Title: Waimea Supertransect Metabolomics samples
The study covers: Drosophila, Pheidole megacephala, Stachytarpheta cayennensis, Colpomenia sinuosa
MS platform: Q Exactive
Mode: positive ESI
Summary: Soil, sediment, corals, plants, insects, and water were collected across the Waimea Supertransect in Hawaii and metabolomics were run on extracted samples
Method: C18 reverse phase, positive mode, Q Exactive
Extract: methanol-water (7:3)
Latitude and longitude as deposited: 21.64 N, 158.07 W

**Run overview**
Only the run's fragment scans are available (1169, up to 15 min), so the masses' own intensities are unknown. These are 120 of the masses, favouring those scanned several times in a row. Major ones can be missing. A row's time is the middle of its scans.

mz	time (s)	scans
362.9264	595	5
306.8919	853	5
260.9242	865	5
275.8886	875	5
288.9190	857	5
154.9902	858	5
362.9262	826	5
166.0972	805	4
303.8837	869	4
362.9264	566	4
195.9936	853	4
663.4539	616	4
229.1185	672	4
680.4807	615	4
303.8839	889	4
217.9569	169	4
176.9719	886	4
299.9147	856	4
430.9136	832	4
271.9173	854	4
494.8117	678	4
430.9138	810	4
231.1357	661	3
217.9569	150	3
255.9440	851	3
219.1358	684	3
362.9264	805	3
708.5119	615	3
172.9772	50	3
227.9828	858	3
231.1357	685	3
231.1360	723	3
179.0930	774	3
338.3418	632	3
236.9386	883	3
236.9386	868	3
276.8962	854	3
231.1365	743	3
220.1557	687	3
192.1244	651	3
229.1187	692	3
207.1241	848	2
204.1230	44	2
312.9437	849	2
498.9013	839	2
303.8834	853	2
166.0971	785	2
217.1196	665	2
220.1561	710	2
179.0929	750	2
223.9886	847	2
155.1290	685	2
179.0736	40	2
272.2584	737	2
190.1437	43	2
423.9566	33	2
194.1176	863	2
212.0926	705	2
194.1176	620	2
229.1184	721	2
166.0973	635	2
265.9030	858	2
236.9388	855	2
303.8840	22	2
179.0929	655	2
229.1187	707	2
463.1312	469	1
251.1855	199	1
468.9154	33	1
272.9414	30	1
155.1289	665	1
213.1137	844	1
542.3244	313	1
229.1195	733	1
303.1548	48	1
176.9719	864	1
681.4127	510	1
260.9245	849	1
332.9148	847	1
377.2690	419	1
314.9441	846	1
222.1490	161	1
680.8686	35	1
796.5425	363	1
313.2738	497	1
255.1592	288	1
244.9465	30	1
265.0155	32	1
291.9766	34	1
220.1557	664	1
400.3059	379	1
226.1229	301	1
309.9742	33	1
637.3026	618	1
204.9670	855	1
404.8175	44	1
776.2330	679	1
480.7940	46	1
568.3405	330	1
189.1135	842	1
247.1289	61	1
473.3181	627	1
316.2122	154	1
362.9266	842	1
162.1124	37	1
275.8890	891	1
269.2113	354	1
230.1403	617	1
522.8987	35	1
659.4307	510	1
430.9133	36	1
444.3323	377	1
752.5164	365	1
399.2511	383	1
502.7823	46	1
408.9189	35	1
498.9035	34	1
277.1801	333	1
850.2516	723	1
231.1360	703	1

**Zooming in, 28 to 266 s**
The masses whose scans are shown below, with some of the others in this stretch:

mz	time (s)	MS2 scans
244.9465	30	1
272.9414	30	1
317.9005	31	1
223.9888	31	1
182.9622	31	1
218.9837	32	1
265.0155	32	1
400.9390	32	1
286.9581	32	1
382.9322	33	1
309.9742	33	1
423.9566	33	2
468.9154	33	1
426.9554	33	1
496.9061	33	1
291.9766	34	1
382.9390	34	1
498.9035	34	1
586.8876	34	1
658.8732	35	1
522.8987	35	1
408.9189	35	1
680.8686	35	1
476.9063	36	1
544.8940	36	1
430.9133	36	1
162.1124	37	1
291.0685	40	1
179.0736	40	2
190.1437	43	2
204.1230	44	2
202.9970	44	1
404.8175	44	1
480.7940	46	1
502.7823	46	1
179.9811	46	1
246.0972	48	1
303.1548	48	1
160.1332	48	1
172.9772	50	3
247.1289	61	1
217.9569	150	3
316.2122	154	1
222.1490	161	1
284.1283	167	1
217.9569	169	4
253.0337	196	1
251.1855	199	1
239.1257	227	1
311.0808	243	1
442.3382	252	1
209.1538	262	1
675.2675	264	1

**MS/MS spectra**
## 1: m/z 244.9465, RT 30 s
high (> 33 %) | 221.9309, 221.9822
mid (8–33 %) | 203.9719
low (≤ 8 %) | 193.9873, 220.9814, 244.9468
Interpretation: Likely inorganic or metal-containing ion. Confidence 0.80.

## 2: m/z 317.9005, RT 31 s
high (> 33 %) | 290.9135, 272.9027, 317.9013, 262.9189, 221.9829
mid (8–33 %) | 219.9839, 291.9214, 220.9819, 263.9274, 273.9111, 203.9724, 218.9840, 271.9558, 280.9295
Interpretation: Likely inorganic or metal-containing ion. Confidence 0.80.

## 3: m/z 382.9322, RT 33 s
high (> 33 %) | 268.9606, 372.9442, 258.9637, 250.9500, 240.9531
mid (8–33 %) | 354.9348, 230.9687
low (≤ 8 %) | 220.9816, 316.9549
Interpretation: Likely inorganic or metal-containing ion. Confidence 0.80.

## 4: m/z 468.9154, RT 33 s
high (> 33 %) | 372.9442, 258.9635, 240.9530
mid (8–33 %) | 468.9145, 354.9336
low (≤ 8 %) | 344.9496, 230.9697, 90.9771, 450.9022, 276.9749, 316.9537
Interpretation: Likely inorganic or metal-containing ion. Confidence 0.80.

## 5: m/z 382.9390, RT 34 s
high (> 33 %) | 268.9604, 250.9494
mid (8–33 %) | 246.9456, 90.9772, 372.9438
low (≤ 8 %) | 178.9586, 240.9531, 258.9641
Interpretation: Likely inorganic or metal-containing ion. Confidence 0.80.

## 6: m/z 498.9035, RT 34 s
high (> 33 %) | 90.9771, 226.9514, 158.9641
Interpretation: Likely salt cluster ion. Confidence 0.96.

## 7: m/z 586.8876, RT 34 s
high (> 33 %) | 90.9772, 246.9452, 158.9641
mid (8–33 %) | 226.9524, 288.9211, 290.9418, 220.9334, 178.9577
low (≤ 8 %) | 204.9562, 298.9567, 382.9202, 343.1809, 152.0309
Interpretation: Likely inorganic or metal-containing ion. Confidence 0.80.

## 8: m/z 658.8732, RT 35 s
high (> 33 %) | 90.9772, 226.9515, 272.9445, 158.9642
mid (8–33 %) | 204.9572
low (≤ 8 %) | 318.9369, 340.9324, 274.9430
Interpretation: Likely inorganic or metal-containing ion. Confidence 0.80.

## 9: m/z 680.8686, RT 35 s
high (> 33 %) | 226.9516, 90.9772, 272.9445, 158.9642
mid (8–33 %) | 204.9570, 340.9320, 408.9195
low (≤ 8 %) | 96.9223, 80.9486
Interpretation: Likely inorganic or metal-containing ion. Confidence 0.80.

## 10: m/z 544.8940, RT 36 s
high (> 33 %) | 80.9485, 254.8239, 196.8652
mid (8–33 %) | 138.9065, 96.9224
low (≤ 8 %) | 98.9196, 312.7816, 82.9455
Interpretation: Likely inorganic or metal-containing ion. Confidence 0.80.

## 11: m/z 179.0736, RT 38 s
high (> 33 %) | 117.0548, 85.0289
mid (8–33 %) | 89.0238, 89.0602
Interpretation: Ion C7H15O3S+, likely [M]+ of C7H15O3S; structure open. Confidence 0.88.
Ranked candidates for C7H15O3S [M]+: 4-dimethylsulfonio-2-methoxybutyrate, COC(CC[S+](C)C)C(=O)O 0.21; COC(=O)C(O)CC[S+](C)C (in silico) 0.16; not listed 0.63
Annotated peaks: m/z 117.0548 C5H9O3+ loss of C2H6S; m/z 89.0602 C4H9O2+ loss of C3H6OS; m/z 89.0238 C3H5O3+ loss of C4H10S; m/z 85.0289 C4H5O2+

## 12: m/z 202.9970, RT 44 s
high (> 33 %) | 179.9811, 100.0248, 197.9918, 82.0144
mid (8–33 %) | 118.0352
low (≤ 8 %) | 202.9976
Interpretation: Probably not a sample metabolite as such: magnesium adduct ion, MgC4H7N2O4S+. Confidence 0.50.

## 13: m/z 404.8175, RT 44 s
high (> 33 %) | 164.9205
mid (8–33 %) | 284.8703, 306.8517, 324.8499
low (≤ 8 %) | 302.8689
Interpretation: Likely inorganic or metal-containing ion. Confidence 0.80.

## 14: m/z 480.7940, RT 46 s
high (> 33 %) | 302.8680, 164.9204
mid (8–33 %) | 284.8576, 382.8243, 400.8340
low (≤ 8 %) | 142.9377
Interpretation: Likely inorganic or metal-containing ion. Confidence 0.80.

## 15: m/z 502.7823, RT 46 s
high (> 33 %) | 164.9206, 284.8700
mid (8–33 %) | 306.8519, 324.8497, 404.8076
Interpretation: Likely inorganic or metal-containing ion. Confidence 0.80.

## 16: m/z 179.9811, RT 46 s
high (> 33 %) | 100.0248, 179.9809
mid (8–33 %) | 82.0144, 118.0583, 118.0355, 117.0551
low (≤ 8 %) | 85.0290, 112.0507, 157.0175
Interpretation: Precursor loses SO3 to 100.0248.

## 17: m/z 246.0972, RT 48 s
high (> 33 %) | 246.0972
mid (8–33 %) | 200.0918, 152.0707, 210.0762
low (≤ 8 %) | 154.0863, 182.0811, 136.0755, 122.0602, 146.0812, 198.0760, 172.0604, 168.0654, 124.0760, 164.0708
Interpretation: Tentatively Mycosporine glycine, COC1=C(NCC(=O)O)CC(O)(CO)CC1=O (C10H15NO6, [M+H]+). Confidence 0.53.
Ranked candidates for C10H15NO6 [M+H]+: Mycosporine glycine, COC1=C(NCC(=O)O)CC(O)(CO)CC1=O 0.53; not listed 0.47
Annotated peaks: m/z 246.0972 precursor; m/z 210.0762 C10H12NO4+ loss of 2 H2O; m/z 200.0918 C9H14NO4+ loss of CH2O2; m/z 198.0760 C9H12NO4+ loss of CH4O2; m/z 182.0811 C9H12NO3+ loss of CH2O2 + H2O; m/z 172.0604 C7H10NO4+ loss of C3H6O2; m/z 168.0654 C8H10NO3+ loss of C2H6O3; m/z 164.0708 C9H10NO2+; m/z 154.0863 C8H12NO2+ loss of C2H4O4; m/z 152.0707 C8H10NO2+ loss of C2H6O4; m/z 146.0812 C6H12NO3+; m/z 136.0755 C8H10NO+; m/z 124.0760 C7H10NO+; m/z 122.0602 C7H8NO+

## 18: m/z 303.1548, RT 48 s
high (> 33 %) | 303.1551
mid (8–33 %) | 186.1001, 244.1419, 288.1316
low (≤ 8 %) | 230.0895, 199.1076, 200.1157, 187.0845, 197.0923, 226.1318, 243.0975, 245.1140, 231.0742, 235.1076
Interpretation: Tentatively COC1=C(NCC(C)O)CC(O)(CO)CC1=NCC(=O)O or a related isomer (C13H22N2O6, [M+H]+). Confidence 0.52.
Annotated peaks: m/z 303.1551 precursor; m/z 288.1316 C12H20N2O6+•; m/z 245.1140 C10H17N2O5+ loss of C3H6O; m/z 243.0975 C10H15N2O5+ loss of C3H8O; m/z 226.1318 C11H18N2O3+•; m/z 199.1076 C9H15N2O3+; m/z 197.0923 C9H13N2O3+

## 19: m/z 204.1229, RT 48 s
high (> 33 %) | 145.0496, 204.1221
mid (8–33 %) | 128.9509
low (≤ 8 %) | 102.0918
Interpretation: Best ion formula, uncertain: C9H18NO4+. Confidence 0.86.
Ranked candidates for C9H18NO4 [M]+: C[N+](C)(C)CC(O)CC(=O)OCC=O (in silico) 0.14; CC(=O)CC(=O)OC(O)C[N+](C)(C)C (in silico) 0.05; not listed 0.81
Annotated peaks: m/z 204.1221 precursor; m/z 145.0496 C6H9O4+ loss of C3H9N; m/z 102.0918 C5H12NO+

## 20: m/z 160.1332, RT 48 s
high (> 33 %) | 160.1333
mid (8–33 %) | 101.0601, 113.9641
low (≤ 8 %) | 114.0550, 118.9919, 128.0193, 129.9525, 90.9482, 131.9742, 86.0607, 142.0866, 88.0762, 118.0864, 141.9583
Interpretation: Ion formula C8H18NO2+; adduct and structure open. This scan alone may not settle the call.

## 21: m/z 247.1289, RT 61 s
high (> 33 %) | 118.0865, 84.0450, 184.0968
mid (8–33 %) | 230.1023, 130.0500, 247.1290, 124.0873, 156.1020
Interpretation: Likely gamma-glutamylvaline, CC(C)C(NC(=O)CCC(N)C(=O)O)C(=O)O (C10H18N2O5, [M+H]+). Confidence 0.72.
Ranked candidates for C10H18N2O5 [M+H]+: gamma-glutamylvaline, CC(C)C(NC(=O)CCC(N)C(=O)O)C(=O)O 0.72; 2-amino-5-[[(1S)-1-carboxybutyl]amino]-5-oxopentanoic acid, CCCC(NC(=O)CCC(N)C(=O)O)C(=O)O 0.08; not listed 0.20
Annotated peaks: m/z 247.1290 precursor; m/z 230.1023 C10H16NO5+ loss of NH3; m/z 184.0968 C9H14NO3+ loss of CH5NO2; m/z 156.1020 C8H14NO2+ loss of C2H5NO3; m/z 130.0500 C5H8NO3+ (piece *C(=O)CCC(N)C(=O)O); m/z 118.0865 C5H12NO2+ (piece *NC(C(=O)O)C(C)C); m/z 84.0450 C4H6NO+

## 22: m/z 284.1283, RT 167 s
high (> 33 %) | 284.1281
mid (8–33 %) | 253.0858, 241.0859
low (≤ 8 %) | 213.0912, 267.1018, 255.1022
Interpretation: Ion formula C17H18NO3+; adduct and structure open. Confidence 0.94.
Annotated peaks: m/z 284.1281 precursor; m/z 267.1018 C17H15O3+ loss of NH3; m/z 255.1022 C16H15O3+ loss of CH3N; m/z 241.0859 C15H13O3+ loss of C2H5N; m/z 213.0912 C14H13O2+ loss of C3H5NO

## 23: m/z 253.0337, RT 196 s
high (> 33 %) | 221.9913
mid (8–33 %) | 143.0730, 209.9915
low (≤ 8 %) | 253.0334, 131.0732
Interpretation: Tentatively 6-bromo-N-methyltryptamine, CNCCc1c[nH]c2cc(Br)ccc12 (C11H13BrN2, [M+H]+). Confidence 0.52.
Ranked candidates for C11H13BrN2 [M+H]+: 6-bromo-N-methyltryptamine, CNCCc1c[nH]c2cc(Br)ccc12 0.52; 2-Bromo-N-methyltryptamine, CNCCc1c(Br)[nH]c2ccccc12 0.12; 2-(5-bromo-1H-indol-3-yl)-N-methylethanamine, CNCCc1c[nH]c2ccc(Br)cc12 (in silico) 0.03; not listed 0.33
Annotated peaks: m/z 253.0334 precursor; m/z 221.9913 C10H9BrN+ loss of CH5N; m/z 209.9915 C9H9BrN+ loss of C2H5N; m/z 143.0730 C10H9N+•

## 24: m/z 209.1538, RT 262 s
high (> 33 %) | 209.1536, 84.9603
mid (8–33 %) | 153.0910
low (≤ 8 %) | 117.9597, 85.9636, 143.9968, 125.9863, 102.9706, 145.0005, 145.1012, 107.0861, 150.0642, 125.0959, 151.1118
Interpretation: Ion formula C13H21O2+; adduct and structure open. This scan alone may not settle the call.

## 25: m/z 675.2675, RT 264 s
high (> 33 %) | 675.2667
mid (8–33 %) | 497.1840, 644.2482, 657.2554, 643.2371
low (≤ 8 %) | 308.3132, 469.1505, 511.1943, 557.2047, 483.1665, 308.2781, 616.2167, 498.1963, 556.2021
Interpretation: Best ion formula, uncertain: C35H39N4O10+. This scan alone may not settle the call. Confidence 0.71.
Annotated peaks: m/z 675.2667 precursor; m/z 657.2554 C35H37N4O9+ loss of H2O; m/z 644.2482 C34H36N4O9+•; m/z 616.2167 C32H32N4O9+•; m/z 557.2047 C30H29N4O7+; m/z 469.1505 C25H25O9+

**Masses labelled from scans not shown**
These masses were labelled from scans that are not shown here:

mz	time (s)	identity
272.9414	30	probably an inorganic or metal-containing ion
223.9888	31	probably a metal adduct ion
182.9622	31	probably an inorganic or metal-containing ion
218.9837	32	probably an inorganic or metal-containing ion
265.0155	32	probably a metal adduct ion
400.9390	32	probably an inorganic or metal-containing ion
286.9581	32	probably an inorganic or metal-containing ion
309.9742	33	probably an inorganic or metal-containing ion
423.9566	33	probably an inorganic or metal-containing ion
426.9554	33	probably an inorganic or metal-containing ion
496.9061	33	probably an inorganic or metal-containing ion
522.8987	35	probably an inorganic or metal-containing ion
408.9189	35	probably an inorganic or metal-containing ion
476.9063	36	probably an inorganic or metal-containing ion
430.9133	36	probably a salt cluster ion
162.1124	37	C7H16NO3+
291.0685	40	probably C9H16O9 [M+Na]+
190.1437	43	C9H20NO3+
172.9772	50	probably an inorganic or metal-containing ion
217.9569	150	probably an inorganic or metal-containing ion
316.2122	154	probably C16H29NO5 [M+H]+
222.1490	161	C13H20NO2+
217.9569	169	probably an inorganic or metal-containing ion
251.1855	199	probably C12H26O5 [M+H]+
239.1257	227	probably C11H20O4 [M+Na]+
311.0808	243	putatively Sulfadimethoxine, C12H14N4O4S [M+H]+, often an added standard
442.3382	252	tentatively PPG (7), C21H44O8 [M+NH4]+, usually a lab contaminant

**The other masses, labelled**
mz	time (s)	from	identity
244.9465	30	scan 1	probably an inorganic or metal-containing ion
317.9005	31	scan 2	probably an inorganic or metal-containing ion
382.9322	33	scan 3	probably an inorganic or metal-containing ion
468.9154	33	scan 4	probably an inorganic or metal-containing ion
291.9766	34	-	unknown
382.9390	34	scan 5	probably an inorganic or metal-containing ion
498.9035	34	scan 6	probably a salt cluster ion
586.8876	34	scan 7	probably an inorganic or metal-containing ion
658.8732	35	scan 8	probably an inorganic or metal-containing ion
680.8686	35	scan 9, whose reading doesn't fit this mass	unknown
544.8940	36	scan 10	probably an inorganic or metal-containing ion
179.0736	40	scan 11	probably C7H15O3S [M]+
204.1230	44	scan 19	tentatively C9H18NO4+
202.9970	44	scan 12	probably a magnesium adduct ion
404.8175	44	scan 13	probably an inorganic or metal-containing ion
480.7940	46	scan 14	probably an inorganic or metal-containing ion
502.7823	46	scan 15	probably an inorganic or metal-containing ion
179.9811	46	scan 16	unknown
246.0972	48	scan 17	tentatively Mycosporine glycine, C10H15NO6 [M+H]+
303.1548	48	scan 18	tentatively COC1=C(NCC(C)O)CC(O)(CO)CC1=NCC(=O)O or an isomer, C13H22N2O6 [M+H]+
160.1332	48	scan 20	probably C8H18NO2+
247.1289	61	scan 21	likely gamma-glutamylvaline, C10H18N2O5 [M+H]+
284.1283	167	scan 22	C17H18NO3+
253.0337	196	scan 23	tentatively 6-bromo-N-methyltryptamine, C11H13BrN2 [M+H]+
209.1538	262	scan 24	probably C13H21O2+
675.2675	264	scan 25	tentatively C35H39N4O10+